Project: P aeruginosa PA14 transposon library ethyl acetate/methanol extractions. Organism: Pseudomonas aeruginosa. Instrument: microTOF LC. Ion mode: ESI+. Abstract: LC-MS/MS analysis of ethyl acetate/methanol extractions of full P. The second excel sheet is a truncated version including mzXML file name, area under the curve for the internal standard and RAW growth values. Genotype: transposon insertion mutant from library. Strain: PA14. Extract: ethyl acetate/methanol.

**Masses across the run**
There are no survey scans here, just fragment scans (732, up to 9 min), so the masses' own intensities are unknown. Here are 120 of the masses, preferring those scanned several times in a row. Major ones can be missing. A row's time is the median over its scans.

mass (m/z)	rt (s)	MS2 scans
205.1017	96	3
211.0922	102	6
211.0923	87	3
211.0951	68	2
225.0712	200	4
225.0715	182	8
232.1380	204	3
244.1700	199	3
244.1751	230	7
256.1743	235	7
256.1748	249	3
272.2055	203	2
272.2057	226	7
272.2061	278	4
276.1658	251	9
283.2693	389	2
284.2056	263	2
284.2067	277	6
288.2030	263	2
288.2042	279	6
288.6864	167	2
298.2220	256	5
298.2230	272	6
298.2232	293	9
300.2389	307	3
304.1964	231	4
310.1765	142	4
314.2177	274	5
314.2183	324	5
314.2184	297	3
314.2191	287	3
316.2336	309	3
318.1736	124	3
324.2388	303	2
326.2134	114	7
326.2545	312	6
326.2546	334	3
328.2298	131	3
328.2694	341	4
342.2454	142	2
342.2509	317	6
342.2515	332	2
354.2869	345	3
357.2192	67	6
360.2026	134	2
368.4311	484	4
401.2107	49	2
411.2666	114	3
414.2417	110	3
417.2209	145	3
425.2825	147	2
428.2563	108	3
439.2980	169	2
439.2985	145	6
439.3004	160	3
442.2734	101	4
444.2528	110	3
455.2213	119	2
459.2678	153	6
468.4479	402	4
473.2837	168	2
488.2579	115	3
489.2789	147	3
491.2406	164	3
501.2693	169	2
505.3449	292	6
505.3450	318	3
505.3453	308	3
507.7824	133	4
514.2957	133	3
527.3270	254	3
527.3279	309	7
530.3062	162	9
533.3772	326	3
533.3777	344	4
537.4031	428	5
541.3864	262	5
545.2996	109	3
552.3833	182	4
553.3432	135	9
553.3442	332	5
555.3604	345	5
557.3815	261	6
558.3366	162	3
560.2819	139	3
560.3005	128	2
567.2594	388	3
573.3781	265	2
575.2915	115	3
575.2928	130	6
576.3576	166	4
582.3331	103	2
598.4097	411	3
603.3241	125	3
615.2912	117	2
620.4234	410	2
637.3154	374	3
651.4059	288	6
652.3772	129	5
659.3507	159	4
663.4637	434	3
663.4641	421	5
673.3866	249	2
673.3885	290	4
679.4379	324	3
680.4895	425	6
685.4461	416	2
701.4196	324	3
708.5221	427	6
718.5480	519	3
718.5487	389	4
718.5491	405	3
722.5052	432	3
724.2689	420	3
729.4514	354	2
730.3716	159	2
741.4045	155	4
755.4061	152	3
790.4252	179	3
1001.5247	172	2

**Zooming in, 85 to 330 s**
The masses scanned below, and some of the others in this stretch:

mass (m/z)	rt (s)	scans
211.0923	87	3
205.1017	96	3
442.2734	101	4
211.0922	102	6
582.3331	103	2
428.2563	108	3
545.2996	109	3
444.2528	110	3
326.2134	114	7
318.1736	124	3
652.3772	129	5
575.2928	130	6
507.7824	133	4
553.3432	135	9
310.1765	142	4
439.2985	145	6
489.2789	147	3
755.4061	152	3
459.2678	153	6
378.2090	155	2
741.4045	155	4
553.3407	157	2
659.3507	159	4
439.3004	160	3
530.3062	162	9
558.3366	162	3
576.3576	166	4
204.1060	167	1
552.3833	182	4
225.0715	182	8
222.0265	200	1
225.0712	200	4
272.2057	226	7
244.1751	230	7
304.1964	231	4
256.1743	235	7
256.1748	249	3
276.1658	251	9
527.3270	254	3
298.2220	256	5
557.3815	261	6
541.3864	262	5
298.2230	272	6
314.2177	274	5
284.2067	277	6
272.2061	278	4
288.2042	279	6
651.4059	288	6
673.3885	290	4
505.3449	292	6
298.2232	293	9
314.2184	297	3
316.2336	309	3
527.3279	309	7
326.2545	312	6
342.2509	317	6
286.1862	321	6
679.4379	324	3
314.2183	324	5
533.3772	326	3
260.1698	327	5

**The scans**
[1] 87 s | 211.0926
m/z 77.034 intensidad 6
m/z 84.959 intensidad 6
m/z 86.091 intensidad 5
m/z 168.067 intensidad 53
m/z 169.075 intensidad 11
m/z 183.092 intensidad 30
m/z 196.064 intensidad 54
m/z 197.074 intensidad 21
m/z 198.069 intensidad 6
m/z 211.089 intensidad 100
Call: Best ion formula, uncertain: C10H15N2OS+. This ion alone may not settle the call.

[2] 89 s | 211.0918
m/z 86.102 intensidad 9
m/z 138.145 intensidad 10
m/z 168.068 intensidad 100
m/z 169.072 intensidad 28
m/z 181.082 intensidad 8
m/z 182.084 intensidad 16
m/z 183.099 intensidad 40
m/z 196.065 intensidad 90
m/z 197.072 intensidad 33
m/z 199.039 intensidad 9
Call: Best ion formula, uncertain: C10H15N2OS+. This ion alone may not settle the call.

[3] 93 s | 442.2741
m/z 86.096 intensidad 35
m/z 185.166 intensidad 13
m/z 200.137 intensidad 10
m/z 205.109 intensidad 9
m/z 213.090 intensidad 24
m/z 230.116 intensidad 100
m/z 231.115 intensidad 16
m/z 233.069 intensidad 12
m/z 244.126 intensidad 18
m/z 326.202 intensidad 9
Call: C20H36N5O6+; most likely C20H35N5O6 as [M+H]+. No structure assigned. Confidence 0.81.
Chance of each structure for C20H35N5O6 [M+H]+: CCC(C)C(N)C(=O)NC(C(=O)N1CCCC1C(=O)NC(CC(N)=O)C(=O)O)C(C)C (in silico) 6%; CC(C)CC(N)C(=O)NC(C(=O)N1CCCC1C(=O)NC(CC(N)=O)C(=O)O)C(C)C (in silico) 4%; not listed 90%
Peak assignments: m/z 86.096 C5H12N+; m/z 185.166 C10H21N2O+; m/z 200.137 C9H18N3O2+; m/z 213.090 C14H13O2+; m/z 244.126 C5H18N5O6+; m/z 326.202 C11H28N5O6+

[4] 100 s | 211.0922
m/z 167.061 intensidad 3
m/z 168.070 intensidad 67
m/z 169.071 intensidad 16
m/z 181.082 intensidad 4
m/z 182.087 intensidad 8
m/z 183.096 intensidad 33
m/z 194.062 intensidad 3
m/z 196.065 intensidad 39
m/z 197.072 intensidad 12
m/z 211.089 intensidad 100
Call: Best ion formula, uncertain: C10H15N2OS+. This ion alone may not settle the call.

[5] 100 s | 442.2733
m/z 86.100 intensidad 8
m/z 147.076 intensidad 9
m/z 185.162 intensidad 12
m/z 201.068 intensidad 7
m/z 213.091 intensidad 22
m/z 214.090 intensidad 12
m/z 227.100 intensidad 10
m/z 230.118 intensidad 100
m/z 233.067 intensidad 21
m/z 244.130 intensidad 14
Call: Best ion formula, uncertain: C25H36N3O4+. The call may need more than this one scan. Confidence 0.57.
Peak assignments: m/z 147.076 C5H11N2O3+; m/z 213.091 C14H13O2+; m/z 227.100 C10H15N2O4+; m/z 230.118 C14H16NO2+; m/z 244.130 C10H18N3O4+

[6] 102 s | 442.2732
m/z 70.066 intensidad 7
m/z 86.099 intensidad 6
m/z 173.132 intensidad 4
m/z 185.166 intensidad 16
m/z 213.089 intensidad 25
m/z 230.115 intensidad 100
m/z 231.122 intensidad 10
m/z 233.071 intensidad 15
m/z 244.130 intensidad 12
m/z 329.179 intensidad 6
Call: C20H36N5O6+; most likely C20H35N5O6 as [M+H]+. No structure assigned. Confidence 0.82.
Chance of each structure for C20H35N5O6 [M+H]+: CCC(C)C(N)C(=O)NC(C(=O)N1CCCC1C(=O)NC(CC(N)=O)C(=O)O)C(C)C (in silico) 6%; CC(C)CC(N)C(=O)NC(C(=O)N1CCCC1C(=O)NC(CC(N)=O)C(=O)O)C(C)C (in silico) 4%; not listed 90%
Peak assignments: m/z 70.066 C4H8N+; m/z 173.132 C13H17+; m/z 185.166 C10H21N2O+; m/z 233.071 C15H9N2O+; m/z 244.130 C10H18N3O4+; m/z 329.179 C14H25N4O5+

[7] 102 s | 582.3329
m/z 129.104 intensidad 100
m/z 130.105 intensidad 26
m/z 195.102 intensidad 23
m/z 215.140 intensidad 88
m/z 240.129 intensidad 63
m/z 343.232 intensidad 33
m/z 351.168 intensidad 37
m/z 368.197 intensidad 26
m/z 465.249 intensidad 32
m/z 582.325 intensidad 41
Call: C26H44N7O8+; most likely C26H43N7O8 as [M+H]+. No structure assigned. A better scan would help confirm this. Confidence 0.79.
Chance of each structure for C26H43N7O8 [M+H]+: CC(C)C(NC(=O)C1CCCN1C(=O)C(CCCCN)NC(=O)C(CCC(N)=O)NC(=O)C1CCC(=O)N1)C(=O)O (in silico) 12%; not listed 88%
Peak assignments: m/z 129.104 C6H13N2O+; m/z 195.102 C11H15O3+; m/z 215.140 C10H19N2O3+; m/z 240.129 C6H18N5O5+; m/z 351.168 C16H23N4O5+; m/z 582.325 C26H44N7O8+ (precursor)

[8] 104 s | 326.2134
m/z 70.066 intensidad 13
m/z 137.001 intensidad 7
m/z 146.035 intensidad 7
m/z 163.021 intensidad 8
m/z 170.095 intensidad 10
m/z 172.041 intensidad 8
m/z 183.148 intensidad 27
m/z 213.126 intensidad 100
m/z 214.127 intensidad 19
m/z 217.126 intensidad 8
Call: Best ion formula, uncertain: C21H28NO2+. A better scan would help confirm this. Confidence 0.79.
Peak assignments: m/z 70.066 C4H8N+; m/z 170.095 C12H12N+; m/z 172.041 C10H6NO2+; m/z 213.126 C15H17O+

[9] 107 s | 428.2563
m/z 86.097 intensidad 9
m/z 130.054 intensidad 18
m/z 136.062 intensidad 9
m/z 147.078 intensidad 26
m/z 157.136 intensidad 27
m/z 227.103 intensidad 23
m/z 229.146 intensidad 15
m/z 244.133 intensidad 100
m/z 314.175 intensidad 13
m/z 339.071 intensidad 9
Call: C19H34N5O6+; most likely C19H33N5O6 as [M+H]+. No structure assigned. A better scan would help confirm this. Confidence 0.73.
Chance of each structure for C19H33N5O6 [M+H]+: CCC(C)C(NC(=O)C(C)N)C(=O)N1CCCC1C(=O)NC(CCC(N)=O)C(=O)O (in silico) 9%; CC(C)CC(NC(=O)C(C)N)C(=O)N1CCCC1C(=O)NC(CCC(N)=O)C(=O)O (in silico) 6%; not listed 85%
Peak assignments: m/z 86.097 C5H12N+; m/z 147.078 C5H11N2O3+; m/z 227.103 C10H15N2O4+; m/z 229.146 C13H17N4+

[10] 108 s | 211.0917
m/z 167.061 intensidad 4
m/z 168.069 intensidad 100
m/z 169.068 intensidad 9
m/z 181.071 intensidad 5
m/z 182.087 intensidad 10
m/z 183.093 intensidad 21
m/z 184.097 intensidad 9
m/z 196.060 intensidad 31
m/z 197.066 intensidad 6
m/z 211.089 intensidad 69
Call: Best ion formula, uncertain: C10H15N2OS+. This ion alone may not settle the call. Much of the strong signal is not assigned to this ion.

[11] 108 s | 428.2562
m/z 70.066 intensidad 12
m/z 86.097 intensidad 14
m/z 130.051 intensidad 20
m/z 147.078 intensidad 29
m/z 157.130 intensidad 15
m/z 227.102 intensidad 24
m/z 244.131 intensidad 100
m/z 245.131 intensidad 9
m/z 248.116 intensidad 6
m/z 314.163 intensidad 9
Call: Best ion formula, uncertain: C19H34N5O6+. A better scan would help confirm this. Confidence 0.67.
Chance of each structure for C19H33N5O6 [M+H]+: CCC(C)C(NC(=O)C(C)N)C(=O)N1CCCC1C(=O)NC(CCC(N)=O)C(=O)O (in silico) 8%; CC(C)CC(NC(=O)C(C)N)C(=O)N1CCCC1C(=O)NC(CCC(N)=O)C(=O)O (in silico) 5%; not listed 87%
Peak assignments: m/z 70.066 C4H8N+; m/z 86.097 C5H12N+; m/z 130.051 C5H8NO3+; m/z 227.102 C10H15N2O4+; m/z 244.131 C10H18N3O4+

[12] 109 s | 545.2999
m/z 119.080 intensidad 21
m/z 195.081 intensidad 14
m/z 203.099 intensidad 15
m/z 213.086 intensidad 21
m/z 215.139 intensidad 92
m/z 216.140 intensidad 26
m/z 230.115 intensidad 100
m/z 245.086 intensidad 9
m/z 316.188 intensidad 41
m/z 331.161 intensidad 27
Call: C23H41N6O9+; most likely C23H40N6O9 as [M+H]+. No structure assigned. A better scan would help confirm this. Confidence 0.87.
Chance of each structure for C23H40N6O9 [M+H]+: CC(C)C(NC(=O)C1CCCN1C(=O)C(NC(=O)C(CCC(N)=O)NC(=O)C(N)C(C)O)C(C)O)C(=O)O (in silico) 18%; not listed 82%
Peak assignments: m/z 195.081 C14H11O+; m/z 213.086 C9H13N2O4+; m/z 215.139 C10H19N2O3+; m/z 216.140 C14H18NO+; m/z 230.115 C9H16N3O4+

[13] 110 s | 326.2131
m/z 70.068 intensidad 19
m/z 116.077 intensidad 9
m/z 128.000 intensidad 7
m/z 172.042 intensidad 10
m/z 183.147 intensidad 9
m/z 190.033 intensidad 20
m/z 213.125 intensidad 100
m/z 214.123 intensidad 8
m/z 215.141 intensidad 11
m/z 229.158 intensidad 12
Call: Best ion formula, uncertain: C21H28NO2+. A better scan would help confirm this. Confidence 0.75.
Peak assignments: m/z 213.125 C15H17O+; m/z 214.123 C14H16NO+; m/z 215.141 C15H19O+; m/z 229.158 C16H21O+ (C5H7NO lost)

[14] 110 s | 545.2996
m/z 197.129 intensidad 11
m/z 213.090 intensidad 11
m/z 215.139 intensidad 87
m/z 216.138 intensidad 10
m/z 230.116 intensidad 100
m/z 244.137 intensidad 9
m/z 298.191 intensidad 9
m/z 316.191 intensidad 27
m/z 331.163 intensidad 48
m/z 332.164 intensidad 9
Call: C23H41N6O9+; most likely C23H40N6O9 as [M+H]+. No structure assigned. A better scan would help confirm this. Confidence 0.81.
Peak assignments: m/z 197.129 C10H17N2O2+; m/z 215.139 C10H19N2O3+; m/z 216.138 C14H18NO+; m/z 230.116 C14H16NO2+; m/z 316.191 C19H26NO3+; m/z 331.163 C13H23N4O6+

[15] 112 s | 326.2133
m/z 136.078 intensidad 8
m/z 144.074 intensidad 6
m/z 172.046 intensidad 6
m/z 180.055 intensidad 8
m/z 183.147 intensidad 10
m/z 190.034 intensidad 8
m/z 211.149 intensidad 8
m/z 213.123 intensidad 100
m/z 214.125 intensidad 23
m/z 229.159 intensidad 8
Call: Best ion formula, uncertain: C21H28NO2+. A better scan would help confirm this. Much of the strong signal is not assigned to this ion.

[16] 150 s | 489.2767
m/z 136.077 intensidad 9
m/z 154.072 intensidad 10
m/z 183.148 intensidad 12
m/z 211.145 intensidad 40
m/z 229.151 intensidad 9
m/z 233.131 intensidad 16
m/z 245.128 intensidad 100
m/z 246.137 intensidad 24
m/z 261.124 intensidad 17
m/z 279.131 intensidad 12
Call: Tentatively CC(C)CC(N)C(=O)N1CCCC1C(=O)NC(Cc1ccc(O)cc1)C(=O)N1CCCC1C(=O)O or a related isomer (C25H36N4O6, [M+H]+). A better scan would help confirm this. Confidence 0.52.
Chance of each structure for C25H36N4O6 [M+H]+: CC(C)CC(N)C(=O)N1CCCC1C(=O)NC(Cc1ccc(O)cc1)C(=O)N1CCCC1C(=O)O 30%; CCC(C)C(N)C(=O)N1CCCC1C(=O)NC(Cc1ccc(O)cc1)C(=O)N1CCCC1C(=O)O (in silico) 5%; not listed 65%
Peak assignments: m/z 136.077 C8H10NO+; m/z 154.072 C4H12NO5+; m/z 183.148 C10H19N2O+; m/z 211.145 C11H19N2O2+; m/z 245.128 C14H17N2O2+

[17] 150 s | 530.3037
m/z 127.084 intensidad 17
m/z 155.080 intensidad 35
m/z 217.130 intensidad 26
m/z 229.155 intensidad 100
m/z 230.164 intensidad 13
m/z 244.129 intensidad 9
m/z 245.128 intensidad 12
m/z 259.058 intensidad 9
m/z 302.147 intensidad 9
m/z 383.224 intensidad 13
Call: Tentatively CCC(C)C(NC(=O)C1CCCN1C(=O)CNC(=O)C1CCCN1C(=O)C(N)Cc1ccccc1)C(=O)O or a related isomer (C27H39N5O6, [M+H]+). Confidence 0.52. Class: Polypeptides. A better scan would help confirm this.
Chance of each structure for C27H39N5O6 [M+H]+: CCC(C)C(NC(=O)C1CCCN1C(=O)CNC(=O)C1CCCN1C(=O)C(N)Cc1ccccc1)C(=O)O 33%; CC(C)CC(NC(=O)C1CCCN1C(=O)CNC(=O)C1CCCN1C(=O)C(N)Cc1ccccc1)C(=O)O (in silico) 7%; CCC(C)C(NC(=O)C1CCCN1C(=O)C(Cc1ccccc1)NC(=O)C1CCCN1C(=O)CN)C(=O)O 3%; not listed 57%
Peak assignments: m/z 217.130 C8H17N4O3+; m/z 229.155 C11H21N2O3+; m/z 230.164 C14H20N3+; m/z 244.129 C10H18N3O4+; m/z 245.128 C14H17N2O2+; m/z 259.058 C14H11O5+

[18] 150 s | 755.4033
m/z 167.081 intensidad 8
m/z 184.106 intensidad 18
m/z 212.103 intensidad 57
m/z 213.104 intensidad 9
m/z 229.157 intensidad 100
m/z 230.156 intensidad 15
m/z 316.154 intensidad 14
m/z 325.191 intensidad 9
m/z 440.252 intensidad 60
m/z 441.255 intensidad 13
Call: C33H55N8O12+; most likely C33H54N8O12 as [M+H]+. No structure assigned. Confidence 0.87.
Peak assignments: m/z 167.081 C8H11N2O2+; m/z 212.103 C9H14N3O3+; m/z 230.156 C15H20NO+

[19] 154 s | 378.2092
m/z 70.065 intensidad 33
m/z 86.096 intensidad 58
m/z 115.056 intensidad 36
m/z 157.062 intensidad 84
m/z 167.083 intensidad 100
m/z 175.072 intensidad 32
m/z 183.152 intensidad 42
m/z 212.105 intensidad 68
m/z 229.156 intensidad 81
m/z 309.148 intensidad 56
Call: Best ion formula, uncertain: C16H32N3O5S+. This ion alone may not settle the call. Confidence 0.53.
Peak assignments: m/z 70.065 C4H8N+; m/z 86.096 C5H12N+; m/z 115.056 C9H7+; m/z 157.062 C6H9N2O3+; m/z 175.072 C6H11N2O4+; m/z 229.156 C11H21N2O3+; m/z 309.148 C12H25N2O5S+ (C4H7N lost)

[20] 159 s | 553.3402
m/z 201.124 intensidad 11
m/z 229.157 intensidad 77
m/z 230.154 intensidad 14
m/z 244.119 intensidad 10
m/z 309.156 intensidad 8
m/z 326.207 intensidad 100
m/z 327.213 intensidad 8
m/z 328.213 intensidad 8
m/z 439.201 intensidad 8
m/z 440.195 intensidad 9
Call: Tentatively CCC(C)C(NC(=O)C(N)CC(N)=O)C(=O)N1CCCC1C(=O)N1CCCC1C(=O)NC(CC(C)C)C(=O)O or a related isomer (C26H44N6O7, [M+H]+). A better scan would help confirm this. Confidence 0.52.
Chance of each structure for C26H44N6O7 [M+H]+: CCC(C)C(NC(=O)C(N)CC(N)=O)C(=O)N1CCCC1C(=O)N1CCCC1C(=O)NC(CC(C)C)C(=O)O 28%; CCC(C)C(NC(=O)C1CCCN1C(=O)C1CCCN1C(=O)C(NC(=O)C(N)CC(N)=O)C(C)CC)C(=O)O (in silico) 8%; not listed 64%
Peak assignments: m/z 201.124 C9H17N2O3+; m/z 230.154 C15H20NO+; m/z 309.156 C14H21N4O4+

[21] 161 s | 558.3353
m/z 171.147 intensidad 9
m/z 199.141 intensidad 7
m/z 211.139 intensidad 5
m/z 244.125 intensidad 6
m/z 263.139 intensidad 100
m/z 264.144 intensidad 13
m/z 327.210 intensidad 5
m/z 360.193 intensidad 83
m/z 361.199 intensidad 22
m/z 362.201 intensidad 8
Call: Likely CC(C)C(N)C(=O)NC(C(=O)N1CCCC1C(=O)N1CCCC1C(=O)NC(Cc1ccccc1)C(=O)O)C(C)C or a close isomer (C29H43N5O6, [M+H]+). Confidence 0.75.
Peak assignments: m/z 211.139 C6H19N4O4+; m/z 244.125 C5H18N5O6+; m/z 263.139 C14H19N2O3+; m/z 327.210 C20H27N2O2+; m/z 360.193 C19H26N3O4+; m/z 361.199 C21H29O5+

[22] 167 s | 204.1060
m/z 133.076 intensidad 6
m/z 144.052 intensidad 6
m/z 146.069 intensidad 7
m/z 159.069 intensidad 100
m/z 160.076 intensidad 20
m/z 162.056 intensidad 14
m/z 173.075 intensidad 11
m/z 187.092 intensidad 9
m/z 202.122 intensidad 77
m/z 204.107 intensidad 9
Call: Likely calcium adduct ion: CaC9H19NNa+. A better scan would help confirm this. Confidence 0.63.

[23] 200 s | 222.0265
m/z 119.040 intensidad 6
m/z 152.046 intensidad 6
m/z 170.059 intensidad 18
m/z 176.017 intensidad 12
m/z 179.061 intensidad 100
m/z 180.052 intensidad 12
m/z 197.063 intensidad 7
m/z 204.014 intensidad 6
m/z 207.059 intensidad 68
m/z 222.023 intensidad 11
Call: Likely calcium adduct ion: CaC9H12NOS+. Confidence 0.74.

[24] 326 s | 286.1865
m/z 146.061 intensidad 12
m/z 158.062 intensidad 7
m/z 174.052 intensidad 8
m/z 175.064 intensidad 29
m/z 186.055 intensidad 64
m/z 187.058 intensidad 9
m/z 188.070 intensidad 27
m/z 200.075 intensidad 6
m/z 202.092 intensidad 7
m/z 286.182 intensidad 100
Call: Likely calcium adduct ion: CaC17H28N+. Confidence 0.81.

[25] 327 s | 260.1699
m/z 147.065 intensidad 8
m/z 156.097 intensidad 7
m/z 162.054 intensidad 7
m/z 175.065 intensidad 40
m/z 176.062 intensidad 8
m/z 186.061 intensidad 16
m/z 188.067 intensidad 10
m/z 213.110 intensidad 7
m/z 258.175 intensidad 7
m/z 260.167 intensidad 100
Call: Likely calcium adduct ion: CaC15H26N+. A better scan would help confirm this. Confidence 0.71.

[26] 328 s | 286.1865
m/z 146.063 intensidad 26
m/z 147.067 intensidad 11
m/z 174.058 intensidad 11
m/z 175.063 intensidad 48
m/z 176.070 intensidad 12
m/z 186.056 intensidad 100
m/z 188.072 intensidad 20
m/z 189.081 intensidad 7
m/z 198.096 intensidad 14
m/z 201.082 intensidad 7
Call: Likely calcium adduct ion: CaC17H28N+. Confidence 0.81.

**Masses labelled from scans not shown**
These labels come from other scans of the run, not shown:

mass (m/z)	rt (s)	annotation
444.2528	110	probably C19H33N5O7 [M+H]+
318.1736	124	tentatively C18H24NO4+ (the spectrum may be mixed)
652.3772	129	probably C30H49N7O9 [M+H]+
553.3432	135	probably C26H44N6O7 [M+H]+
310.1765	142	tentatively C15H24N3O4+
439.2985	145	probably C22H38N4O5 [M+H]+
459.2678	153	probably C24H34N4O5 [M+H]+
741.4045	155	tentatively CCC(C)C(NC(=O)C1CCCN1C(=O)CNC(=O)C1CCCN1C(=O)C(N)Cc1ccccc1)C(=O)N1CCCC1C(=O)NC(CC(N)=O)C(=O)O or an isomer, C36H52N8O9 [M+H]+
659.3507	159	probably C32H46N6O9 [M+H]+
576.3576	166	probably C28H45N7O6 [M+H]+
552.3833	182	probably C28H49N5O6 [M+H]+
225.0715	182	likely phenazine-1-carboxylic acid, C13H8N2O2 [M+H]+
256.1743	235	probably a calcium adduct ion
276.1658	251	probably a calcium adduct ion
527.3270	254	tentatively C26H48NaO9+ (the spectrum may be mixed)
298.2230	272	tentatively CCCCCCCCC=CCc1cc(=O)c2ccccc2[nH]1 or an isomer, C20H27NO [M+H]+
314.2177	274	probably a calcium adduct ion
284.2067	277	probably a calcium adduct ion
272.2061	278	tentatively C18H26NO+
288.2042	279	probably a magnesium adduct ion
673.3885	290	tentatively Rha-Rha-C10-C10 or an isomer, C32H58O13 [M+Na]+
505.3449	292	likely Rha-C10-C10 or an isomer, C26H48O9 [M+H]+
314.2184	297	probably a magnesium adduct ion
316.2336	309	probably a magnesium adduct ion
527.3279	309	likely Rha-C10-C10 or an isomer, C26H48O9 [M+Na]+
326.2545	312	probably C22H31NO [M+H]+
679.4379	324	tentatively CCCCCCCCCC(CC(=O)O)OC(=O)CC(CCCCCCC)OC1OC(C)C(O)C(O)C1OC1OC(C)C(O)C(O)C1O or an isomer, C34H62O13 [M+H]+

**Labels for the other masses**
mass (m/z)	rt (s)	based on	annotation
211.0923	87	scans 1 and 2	tentatively C10H15N2OS+
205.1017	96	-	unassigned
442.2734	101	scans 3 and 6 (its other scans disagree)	probably C20H35N5O6 [M+H]+
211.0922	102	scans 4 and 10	tentatively C10H15N2OS+
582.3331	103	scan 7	probably C26H43N7O8 [M+H]+
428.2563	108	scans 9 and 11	probably C19H33N5O6 [M+H]+
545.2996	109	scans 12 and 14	probably C23H40N6O9 [M+H]+
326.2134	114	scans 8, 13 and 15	tentatively C21H28NO2+
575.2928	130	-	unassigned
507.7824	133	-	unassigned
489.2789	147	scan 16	tentatively CC(C)CC(N)C(=O)N1CCCC1C(=O)NC(Cc1ccc(O)cc1)C(=O)N1CCCC1C(=O)O or an isomer, C25H36N4O6 [M+H]+
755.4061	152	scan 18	probably C33H54N8O12 [M+H]+
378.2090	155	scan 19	tentatively C16H32N3O5S+
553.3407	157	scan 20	tentatively CCC(C)C(NC(=O)C(N)CC(N)=O)C(=O)N1CCCC1C(=O)N1CCCC1C(=O)NC(CC(C)C)C(=O)O or an isomer, C26H44N6O7 [M+H]+
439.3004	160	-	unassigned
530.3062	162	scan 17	tentatively CCC(C)C(NC(=O)C1CCCN1C(=O)CNC(=O)C1CCCN1C(=O)C(N)Cc1ccccc1)C(=O)O or an isomer, C27H39N5O6 [M+H]+
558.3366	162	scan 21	likely CC(C)C(N)C(=O)NC(C(=O)N1CCCC1C(=O)N1CCCC1C(=O)NC(Cc1ccccc1)C(=O)O)C(C)C or an isomer, C29H43N5O6 [M+H]+
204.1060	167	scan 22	probably a calcium adduct ion
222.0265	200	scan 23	probably a calcium adduct ion
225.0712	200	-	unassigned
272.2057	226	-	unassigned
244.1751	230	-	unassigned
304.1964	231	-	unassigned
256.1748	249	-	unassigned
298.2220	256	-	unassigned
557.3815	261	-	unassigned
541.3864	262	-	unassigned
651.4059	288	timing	probably [M+H]+ of the molecule that gives 673.3885 (tentatively Rha-Rha-C10-C10 or an isomer)
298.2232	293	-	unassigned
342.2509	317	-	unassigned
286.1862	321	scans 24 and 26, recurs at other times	probably a calcium adduct ion (perhaps background, or a peak's tail)
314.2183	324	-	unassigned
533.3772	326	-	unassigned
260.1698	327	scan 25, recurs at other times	probably a calcium adduct ion (perhaps background, or a peak's tail)

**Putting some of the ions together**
- At 290 s, 2 masses probably come from one molecule, tentatively Rha-Rha-C10-C10 or an isomer (C32H58O13): 673.3885 [M+Na]+ and 651.4059 [M+H]+.